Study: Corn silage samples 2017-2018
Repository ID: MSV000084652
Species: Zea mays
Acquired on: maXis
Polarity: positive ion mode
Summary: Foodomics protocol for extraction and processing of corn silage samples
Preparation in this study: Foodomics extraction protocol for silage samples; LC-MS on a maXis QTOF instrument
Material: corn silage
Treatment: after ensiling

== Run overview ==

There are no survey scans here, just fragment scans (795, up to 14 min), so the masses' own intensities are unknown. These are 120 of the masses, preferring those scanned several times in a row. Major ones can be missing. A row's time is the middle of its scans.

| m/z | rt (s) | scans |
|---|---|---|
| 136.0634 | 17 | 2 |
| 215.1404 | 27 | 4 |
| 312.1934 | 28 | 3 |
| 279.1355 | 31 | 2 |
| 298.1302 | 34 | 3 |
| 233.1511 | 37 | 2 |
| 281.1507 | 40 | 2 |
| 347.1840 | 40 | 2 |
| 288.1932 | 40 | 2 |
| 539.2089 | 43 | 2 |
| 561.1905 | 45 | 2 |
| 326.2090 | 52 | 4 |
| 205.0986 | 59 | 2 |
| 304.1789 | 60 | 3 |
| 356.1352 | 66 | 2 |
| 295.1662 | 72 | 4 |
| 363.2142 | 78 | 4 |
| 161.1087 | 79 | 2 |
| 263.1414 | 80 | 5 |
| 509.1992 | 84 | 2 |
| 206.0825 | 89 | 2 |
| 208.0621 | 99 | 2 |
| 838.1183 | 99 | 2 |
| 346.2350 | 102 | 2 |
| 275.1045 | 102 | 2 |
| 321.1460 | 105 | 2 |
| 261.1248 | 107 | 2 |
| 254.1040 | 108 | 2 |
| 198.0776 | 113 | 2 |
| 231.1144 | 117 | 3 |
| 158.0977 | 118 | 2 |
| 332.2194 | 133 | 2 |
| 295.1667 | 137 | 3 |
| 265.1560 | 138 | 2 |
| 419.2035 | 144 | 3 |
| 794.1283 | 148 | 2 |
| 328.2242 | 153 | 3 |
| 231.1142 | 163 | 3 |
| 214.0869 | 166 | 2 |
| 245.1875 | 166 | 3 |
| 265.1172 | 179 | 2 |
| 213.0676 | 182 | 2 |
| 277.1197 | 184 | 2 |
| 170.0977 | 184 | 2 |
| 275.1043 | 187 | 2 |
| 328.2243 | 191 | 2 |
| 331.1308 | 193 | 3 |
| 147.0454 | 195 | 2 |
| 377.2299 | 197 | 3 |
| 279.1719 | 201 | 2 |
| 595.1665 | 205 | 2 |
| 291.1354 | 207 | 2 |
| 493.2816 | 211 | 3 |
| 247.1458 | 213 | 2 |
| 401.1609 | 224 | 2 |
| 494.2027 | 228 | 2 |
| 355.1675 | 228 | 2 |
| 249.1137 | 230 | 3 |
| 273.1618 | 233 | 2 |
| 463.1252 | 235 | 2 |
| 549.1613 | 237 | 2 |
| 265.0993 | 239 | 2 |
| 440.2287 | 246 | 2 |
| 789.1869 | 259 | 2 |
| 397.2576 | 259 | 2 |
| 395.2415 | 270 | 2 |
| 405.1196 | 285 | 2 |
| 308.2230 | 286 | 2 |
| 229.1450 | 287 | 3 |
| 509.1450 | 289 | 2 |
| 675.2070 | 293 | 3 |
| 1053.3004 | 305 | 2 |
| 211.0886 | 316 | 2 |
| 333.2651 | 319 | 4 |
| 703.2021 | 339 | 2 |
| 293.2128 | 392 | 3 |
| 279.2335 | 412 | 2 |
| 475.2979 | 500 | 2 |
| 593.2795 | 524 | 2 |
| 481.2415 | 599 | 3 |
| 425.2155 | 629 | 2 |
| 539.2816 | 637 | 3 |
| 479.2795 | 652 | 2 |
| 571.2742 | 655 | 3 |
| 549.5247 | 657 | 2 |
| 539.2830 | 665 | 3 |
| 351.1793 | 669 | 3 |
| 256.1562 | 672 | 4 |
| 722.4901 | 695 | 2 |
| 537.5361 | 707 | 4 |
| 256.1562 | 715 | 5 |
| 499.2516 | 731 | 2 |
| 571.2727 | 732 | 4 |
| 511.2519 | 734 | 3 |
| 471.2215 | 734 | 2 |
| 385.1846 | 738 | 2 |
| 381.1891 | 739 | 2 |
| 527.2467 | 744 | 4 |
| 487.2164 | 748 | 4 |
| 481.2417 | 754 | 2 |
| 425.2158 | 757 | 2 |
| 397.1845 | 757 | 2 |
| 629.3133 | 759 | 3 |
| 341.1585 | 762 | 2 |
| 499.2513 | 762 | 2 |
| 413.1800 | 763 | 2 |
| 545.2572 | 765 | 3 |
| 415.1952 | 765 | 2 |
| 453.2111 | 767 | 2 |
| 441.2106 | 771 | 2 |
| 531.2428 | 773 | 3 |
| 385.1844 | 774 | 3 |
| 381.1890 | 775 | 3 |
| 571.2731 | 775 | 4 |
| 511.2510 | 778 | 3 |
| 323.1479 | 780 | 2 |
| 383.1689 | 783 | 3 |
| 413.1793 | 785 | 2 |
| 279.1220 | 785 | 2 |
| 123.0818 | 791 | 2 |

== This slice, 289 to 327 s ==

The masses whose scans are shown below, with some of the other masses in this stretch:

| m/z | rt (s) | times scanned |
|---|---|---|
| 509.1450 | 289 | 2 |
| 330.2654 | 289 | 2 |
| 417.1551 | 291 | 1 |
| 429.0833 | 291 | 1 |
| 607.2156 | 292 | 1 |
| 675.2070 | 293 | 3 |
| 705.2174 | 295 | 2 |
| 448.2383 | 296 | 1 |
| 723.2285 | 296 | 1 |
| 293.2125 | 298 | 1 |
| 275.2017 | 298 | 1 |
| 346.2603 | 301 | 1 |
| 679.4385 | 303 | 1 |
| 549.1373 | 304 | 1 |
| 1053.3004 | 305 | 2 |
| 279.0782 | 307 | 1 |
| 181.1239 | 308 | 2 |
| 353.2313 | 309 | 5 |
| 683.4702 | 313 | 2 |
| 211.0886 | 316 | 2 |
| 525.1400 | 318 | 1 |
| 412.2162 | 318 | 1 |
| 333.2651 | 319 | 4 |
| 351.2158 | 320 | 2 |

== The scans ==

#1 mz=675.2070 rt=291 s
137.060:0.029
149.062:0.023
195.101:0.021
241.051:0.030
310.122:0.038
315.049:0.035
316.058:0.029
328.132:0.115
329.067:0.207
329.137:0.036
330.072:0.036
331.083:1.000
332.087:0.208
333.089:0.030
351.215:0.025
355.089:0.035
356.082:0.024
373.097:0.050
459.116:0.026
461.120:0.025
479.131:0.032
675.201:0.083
Candidate ion formulas, none certain: C29H40O16P+, score 0.12.

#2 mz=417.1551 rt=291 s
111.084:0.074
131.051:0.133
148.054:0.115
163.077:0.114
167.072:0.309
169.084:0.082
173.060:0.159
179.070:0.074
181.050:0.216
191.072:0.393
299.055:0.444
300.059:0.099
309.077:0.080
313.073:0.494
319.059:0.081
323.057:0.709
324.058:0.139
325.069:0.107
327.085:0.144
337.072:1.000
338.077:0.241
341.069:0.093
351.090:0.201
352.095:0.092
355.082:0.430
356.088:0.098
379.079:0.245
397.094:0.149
No confident match or formula.

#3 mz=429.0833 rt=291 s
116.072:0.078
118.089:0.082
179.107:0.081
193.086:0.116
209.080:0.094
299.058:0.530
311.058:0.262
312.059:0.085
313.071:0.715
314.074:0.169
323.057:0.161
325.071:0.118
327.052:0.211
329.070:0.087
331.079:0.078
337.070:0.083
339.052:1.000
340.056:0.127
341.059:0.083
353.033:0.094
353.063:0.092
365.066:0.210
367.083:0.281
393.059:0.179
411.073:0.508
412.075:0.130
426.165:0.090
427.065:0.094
Mass differences fit H2O to 411.073, CH2O2 + H2O to 365.066. Fragments with one fitting formula: 118.089 C5H12NO2+, 116.072 C5H10NO2+. Candidate ion formulas, none certain: C23H11F2N4O3+, score 0.27.

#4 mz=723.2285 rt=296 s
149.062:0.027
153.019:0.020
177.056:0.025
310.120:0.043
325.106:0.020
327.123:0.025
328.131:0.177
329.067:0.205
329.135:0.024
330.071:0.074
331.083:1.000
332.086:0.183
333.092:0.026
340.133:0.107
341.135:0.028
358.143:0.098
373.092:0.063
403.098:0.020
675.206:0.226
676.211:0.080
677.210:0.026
Candidate ion formulas, none certain: C44H35O10+, score 0.21.

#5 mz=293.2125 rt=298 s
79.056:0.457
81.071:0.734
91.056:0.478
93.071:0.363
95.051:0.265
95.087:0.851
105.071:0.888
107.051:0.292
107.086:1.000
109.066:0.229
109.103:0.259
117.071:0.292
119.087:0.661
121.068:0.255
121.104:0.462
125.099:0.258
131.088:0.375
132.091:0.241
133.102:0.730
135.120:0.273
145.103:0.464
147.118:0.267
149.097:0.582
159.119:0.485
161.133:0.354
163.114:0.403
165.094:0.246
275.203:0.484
The ion is C18H29O3+. Likely class: Fatty Acyls.
Assigned peaks: 79.056: C6H7+ | 81.071: C6H9+ | 91.056: C7H7+ | 93.071: C7H9+ | 95.051: C6H7O+ | 95.087: C7H11+ | 105.071: C8H9+ | 107.051: C7H7O+ | 107.086: C8H11+ | 109.066: C7H9O+ | 109.103: C8H13+ | 117.071: C9H9+ | 119.087: C9H11+ | 133.102: C10H13+ | 145.103: C11H13+ | 147.118: C11H15+ | 149.097: C10H13O+ | 159.119: C12H15+ | 161.133: C12H17+ | 163.114: C11H15O+ | 165.094: C10H13O2+ | 275.203: C18H27O2+ loss of H2O

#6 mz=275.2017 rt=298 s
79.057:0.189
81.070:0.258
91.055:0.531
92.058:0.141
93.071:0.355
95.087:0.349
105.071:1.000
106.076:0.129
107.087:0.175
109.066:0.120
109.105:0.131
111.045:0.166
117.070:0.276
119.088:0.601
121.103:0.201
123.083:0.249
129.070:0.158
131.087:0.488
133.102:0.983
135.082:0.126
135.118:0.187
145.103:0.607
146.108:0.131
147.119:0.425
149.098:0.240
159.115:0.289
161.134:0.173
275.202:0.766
The ion is C18H27O2+. Likely class: Fatty Acyls.
Assigned peaks: 81.070: C6H9+ | 91.055: C7H7+ | 93.071: C7H9+ | 95.087: C7H11+ | 105.071: C8H9+ | 107.087: C8H11+ | 109.066: C7H9O+ | 111.045: C6H7O2+ | 117.070: C9H9+ | 121.103: C9H13+ | 123.083: C8H11O+ | 129.070: C10H9+ | 131.087: C10H11+ | 133.102: C10H13+ | 135.082: C9H11O+ | 135.118: C10H15+ | 145.103: C11H13+ | 147.119: C11H15+ | 149.098: C10H13O+ | 161.134: C12H17+ | 275.202: C18H27O2+ (precursor)

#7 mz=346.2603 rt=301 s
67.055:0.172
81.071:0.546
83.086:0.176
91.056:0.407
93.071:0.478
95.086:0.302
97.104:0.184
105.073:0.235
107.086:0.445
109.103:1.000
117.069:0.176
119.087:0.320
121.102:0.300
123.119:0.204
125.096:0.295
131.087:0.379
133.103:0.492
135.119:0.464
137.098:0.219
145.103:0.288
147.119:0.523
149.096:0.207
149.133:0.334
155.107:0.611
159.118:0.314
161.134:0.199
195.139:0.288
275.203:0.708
C18H36NO5+; most likely C18H32O5 as [M+NH4]+. No structure assigned. Likely class: Fatty Acyls.
Assigned peaks: 67.055: C5H7+ | 81.071: C6H9+ | 83.086: C6H11+ | 91.056: C7H7+ | 93.071: C7H9+ | 95.086: C7H11+ | 107.086: C8H11+ | 109.103: C8H13+ | 119.087: C9H11+ | 121.102: C9H13+ | 123.119: C9H15+ | 125.096: C8H13O+ | 131.087: C10H11+ | 133.103: C10H13+ | 135.119: C10H15+ | 137.098: C9H13O+ | 145.103: C11H13+ | 147.119: C11H15+ | 149.133: C11H17+ | 155.107: C9H15O2+ | 159.118: C12H15+ | 161.134: C12H17+ | 275.203: C18H27O2+

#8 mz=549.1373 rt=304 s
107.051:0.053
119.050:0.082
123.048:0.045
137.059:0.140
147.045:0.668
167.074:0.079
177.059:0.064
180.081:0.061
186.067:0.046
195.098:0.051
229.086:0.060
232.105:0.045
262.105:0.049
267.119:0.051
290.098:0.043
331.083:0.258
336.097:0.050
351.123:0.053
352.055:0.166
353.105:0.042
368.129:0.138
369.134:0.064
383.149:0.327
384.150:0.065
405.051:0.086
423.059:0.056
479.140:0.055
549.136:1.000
Fragments with one fitting formula: 107.051 C7H7O+. Candidate ion formulas, none certain: C16H31N4O13P2+, score 0.14.

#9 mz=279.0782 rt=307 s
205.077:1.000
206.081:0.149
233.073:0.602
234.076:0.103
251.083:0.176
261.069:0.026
C16H11N2O3+; most likely C16H10N2O3 as [M+H]+. No structure assigned.
Assigned peaks: 205.077: C14H9N2+ loss of C2H2O3 | 233.073: C15H9N2O+ loss of CH2O2 | 251.083: C15H11N2O2+ loss of CO
Structure candidates for C16H10N2O3 [M+H]+, most likely first: 1-(furan-3-yl)-9H-pyrido[3,4-b]indole-3-carboxylic acid, O=C(O)c1cc2c([nH]c3ccccc32)c(-c2ccoc2)n1 0.17 | Dehydroxymethylflazine, O=C(O)c1cc2c([nH]c3ccccc32)c(-c2ccco2)n1 0.15 | none of these 0.68

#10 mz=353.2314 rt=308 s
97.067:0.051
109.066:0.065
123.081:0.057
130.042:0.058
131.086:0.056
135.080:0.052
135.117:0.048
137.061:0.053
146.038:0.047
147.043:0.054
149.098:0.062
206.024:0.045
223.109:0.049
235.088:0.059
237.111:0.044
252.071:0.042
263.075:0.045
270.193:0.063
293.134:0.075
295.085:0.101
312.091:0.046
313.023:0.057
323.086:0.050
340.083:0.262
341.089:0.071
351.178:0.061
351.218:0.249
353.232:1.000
Fragments with one fitting formula: 97.067 C6H9O+.

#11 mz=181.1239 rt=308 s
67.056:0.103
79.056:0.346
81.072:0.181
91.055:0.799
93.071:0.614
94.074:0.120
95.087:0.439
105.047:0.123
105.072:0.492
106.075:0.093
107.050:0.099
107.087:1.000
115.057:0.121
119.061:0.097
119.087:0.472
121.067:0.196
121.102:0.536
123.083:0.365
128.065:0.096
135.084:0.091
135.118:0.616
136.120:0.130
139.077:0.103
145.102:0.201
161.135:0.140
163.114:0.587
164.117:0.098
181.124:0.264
Formula C11H16O2, ion [M+H]+. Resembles Dihydroactinidiolide (CC1(C)CCCC2(C)OC(=O)C=C12) but not peak for peak; possibly an isomer. Class: Organoheterocyclic compounds > Benzofurans.
Assigned peaks: 67.056: C5H7+ | 79.056: C6H7+ | 81.072: C6H9+ | 91.055: C7H7+ loss of C4H10O2 | 93.071: C7H9+ loss of C4H8O2 | 95.087: C7H11+ loss of C4H6O2 | 105.072: C8H9+ loss of C3H8O2 | 107.050: C7H7O+ loss of C4H10O | 107.087: C8H11+ loss of C3H6O2 | 119.087: C9H11+ loss of C2H6O2 | 121.067: C8H9O+ loss of C3H8O | 121.102: C9H13+ loss of C2H4O2 | 123.083: C8H11O+ loss of C3H6O | 135.118: C10H15+ loss of CH2O2 | 139.077: C8H11O2+ loss of C3H6 | 145.102: C11H13+ loss of 2 H2O | 163.114: C11H15O+ loss of H2O | 181.124: C11H17O2+ (precursor)

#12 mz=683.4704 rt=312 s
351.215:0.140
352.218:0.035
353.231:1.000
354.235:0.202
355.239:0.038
Tentative composition C36H68NaO10+.

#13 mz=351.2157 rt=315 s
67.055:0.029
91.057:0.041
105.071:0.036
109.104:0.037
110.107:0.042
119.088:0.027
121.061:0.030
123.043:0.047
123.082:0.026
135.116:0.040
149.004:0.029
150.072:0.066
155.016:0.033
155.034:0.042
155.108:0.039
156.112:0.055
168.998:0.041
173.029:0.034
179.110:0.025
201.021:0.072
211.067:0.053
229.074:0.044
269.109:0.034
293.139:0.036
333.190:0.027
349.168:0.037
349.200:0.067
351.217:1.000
Tentative composition C18H32NaO5+. This spectrum alone may not be enough to confirm it.

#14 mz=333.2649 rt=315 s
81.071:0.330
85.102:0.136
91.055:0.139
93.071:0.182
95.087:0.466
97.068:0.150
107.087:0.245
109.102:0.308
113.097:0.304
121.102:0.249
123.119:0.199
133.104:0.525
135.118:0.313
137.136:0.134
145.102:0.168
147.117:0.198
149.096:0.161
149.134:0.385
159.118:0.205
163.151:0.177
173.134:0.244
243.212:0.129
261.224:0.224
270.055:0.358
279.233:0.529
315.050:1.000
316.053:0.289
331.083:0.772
C18H37O5+; most likely C18H36O5 as [M+H]+. No structure assigned. Likely class: Fatty Acyls.
Assigned peaks: 81.071: C6H9+ | 85.102: C6H13+ | 91.055: C7H7+ | 93.071: C7H9+ | 95.087: C7H11+ | 107.087: C8H11+ | 109.102: C8H13+ | 113.097: C7H13O+ | 121.102: C9H13+ | 123.119: C9H15+ | 135.118: C10H15+ | 145.102: C11H13+ | 149.134: C11H17+ | 159.118: C12H15+ | 163.151: C12H19+ | 173.134: C13H17+ | 243.212: C18H27+ | 261.224: C18H29O+ | 279.233: C18H31O2+ loss of 3 H2O

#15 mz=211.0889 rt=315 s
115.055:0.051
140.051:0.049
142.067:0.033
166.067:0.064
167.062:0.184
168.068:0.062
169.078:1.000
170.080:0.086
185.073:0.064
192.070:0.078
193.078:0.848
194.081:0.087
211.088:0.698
[M+H]+ of C13H10N2O; best candidate, uncertain: 1-acetyl beta carboline, CC(=O)c1nccc2c1[nH]c1ccccc12.
Assigned peaks: 115.055: C9H7+ loss of C4H4N2O | 140.051: C10H6N+ loss of C3H5NO | 166.067: C12H8N+ loss of CH3NO | 167.062: C11H7N2+ loss of C2H4O | 169.078: C11H9N2+ loss of C2H2O | 185.073: C11H9N2O+ loss of C2H2 | 193.078: C13H9N2+ loss of H2O | 211.088: C13H11N2O+ (precursor)
Structure candidates for C13H10N2O [M+H]+, most likely first: 1-acetyl beta carboline, CC(=O)c1nccc2c1[nH]c1ccccc12 0.56 | 1-(9H-pyrido[3,4-b]indol-3-yl)ethanone, CC(=O)c1cc2c(cn1)[nH]c1ccccc12 0.04 | none of these 0.40

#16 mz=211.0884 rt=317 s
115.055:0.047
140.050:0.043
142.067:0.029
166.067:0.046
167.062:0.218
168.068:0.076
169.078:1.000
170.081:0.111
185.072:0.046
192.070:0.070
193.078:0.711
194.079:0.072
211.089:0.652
[M+H]+ of C13H10N2O. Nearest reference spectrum 1-acetyl beta carboline, O=C(C)c1nccc2c1[nH]c1ccccc12; the fit is partial, so an isomer is as likely. Compound class: Alkaloids and derivatives > Harmala alkaloids.
Assigned peaks: 166.067: C12H8N+ loss of CH3NO | 167.062: C11H7N2+ loss of C2H4O | 169.078: C11H9N2+ loss of C2H2O | 185.072: C11H9N2O+ loss of C2H2 | 193.078: C13H9N2+ loss of H2O | 211.089: C13H11N2O+ (precursor)

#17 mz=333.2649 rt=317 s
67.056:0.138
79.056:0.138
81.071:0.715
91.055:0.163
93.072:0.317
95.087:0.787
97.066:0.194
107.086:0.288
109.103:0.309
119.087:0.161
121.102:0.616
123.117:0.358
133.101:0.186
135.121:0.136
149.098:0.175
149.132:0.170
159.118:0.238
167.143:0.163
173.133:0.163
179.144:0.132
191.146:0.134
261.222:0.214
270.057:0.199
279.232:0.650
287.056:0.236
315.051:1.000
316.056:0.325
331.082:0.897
C18H37O5+; most likely C18H36O5 as [M+H]+. No structure assigned. Likely class: Fatty Acyls.
Assigned peaks: 79.056: C6H7+ | 81.071: C6H9+ | 91.055: C7H7+ | 93.072: C7H9+ | 95.087: C7H11+ | 97.066: C6H9O+ | 107.086: C8H11+ | 109.103: C8H13+ | 119.087: C9H11+ | 121.102: C9H13+ | 123.117: C9H15+ | 133.101: C10H13+ | 149.098: C10H13O+ | 159.118: C12H15+ | 167.143: C11H19O+ | 173.133: C13H17+ | 179.144: C12H19O+ | 261.222: C18H29O+ | 279.232: C18H31O2+ loss of 3 H2O

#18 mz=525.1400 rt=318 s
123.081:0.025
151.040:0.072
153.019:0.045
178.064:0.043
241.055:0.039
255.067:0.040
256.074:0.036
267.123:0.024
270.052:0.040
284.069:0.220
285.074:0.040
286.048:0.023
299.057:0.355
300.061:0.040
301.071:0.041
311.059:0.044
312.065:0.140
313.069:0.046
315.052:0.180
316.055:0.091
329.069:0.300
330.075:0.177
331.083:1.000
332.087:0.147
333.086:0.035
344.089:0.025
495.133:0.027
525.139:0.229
C27H25O11+; most likely C27H24O11 as [M+H]+. No structure assigned.
Assigned peaks: 151.040: C8H7O3+ | 153.019: C7H5O4+ | 299.057: C16H11O6+ | 301.071: C16H13O6+ | 311.059: C17H11O6+ | 315.052: C16H11O7+ | 329.069: C17H13O7+ | 331.083: C17H15O7+ | 525.139: C27H25O11+ (precursor)
Structure candidates for C27H24O11 [M+H]+, most likely first: COc1cc(C(=O)C(CO)Oc2c(OC)cc(-c3cc(=O)c4c(O)cc(O)cc4o3)cc2OC)ccc1O (in silico) 0.20 | none of these 0.80

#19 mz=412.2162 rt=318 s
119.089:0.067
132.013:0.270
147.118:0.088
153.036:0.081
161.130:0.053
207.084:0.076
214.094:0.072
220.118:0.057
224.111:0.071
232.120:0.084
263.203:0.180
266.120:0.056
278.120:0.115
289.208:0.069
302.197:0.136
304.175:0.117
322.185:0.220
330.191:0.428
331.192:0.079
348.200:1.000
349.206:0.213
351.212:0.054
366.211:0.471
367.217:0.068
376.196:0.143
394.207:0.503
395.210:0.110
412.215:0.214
Tentative composition C21H34NO5S+.
Assigned peaks: 119.089: C6H15S+ | 132.013: C4H6NO2S+ | 147.118: C11H15+ | 224.111: C15H14NO+ | 232.120: C10H18NO5+ | 263.203: C17H27O2+ | 304.175: C18H26NOS+ | 330.191: C20H28NOS+ | 366.211: C20H32NO3S+ loss of CH2O2 | 376.196: C21H30NO3S+ loss of 2 H2O | 394.207: C21H32NO4S+ loss of H2O | 412.215: C21H34NO5S+ (precursor)

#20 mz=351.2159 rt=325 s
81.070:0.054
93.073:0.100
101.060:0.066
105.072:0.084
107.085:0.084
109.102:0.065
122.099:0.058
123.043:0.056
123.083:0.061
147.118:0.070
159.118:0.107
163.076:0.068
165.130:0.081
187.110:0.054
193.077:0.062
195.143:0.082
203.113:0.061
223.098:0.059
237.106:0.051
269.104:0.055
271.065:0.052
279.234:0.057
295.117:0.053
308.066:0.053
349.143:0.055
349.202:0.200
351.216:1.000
Tentative composition C18H32NaO5+. Another ion of the same compound would help confirm this.

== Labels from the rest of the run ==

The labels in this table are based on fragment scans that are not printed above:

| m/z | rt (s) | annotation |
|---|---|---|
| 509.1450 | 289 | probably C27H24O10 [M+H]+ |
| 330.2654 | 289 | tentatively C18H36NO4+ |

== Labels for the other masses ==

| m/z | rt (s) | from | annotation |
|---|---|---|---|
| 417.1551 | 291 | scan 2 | unlabelled |
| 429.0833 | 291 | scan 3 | unlabelled |
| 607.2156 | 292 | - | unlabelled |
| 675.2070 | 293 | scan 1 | unlabelled |
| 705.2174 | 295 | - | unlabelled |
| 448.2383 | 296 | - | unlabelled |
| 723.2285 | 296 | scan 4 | unlabelled |
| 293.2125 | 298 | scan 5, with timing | probably [M+H-2H2O]+ of the molecule that gives 346.2603 (C18H32O5) |
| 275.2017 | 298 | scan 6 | C18H27O2+ |
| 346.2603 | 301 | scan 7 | probably C18H32O5 [M+NH4]+ |
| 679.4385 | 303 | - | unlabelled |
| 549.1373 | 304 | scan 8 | unlabelled |
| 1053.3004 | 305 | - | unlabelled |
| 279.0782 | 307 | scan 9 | probably C16H10N2O3 [M+H]+ |
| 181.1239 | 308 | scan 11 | tentatively Dihydroactinidiolide or an isomer, C11H16O2 [M+H]+ |
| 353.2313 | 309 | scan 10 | unlabelled |
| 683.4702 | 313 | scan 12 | tentatively C36H68NaO10+ |
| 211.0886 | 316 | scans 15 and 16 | tentatively 1-acetyl beta carboline, C13H10N2O [M+H]+ |
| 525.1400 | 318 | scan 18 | probably C27H24O11 [M+H]+ |
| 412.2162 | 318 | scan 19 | tentatively C21H34NO5S+ |
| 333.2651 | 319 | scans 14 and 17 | probably C18H36O5 [M+H]+ |
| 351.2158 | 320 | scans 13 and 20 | tentatively C18H32NaO5+ |

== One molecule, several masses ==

- At 301 s, 2 masses probably come from one molecule, C18H32O5: 346.2603 [M+NH4]+ and 293.2125 [M+H-2H2O]+.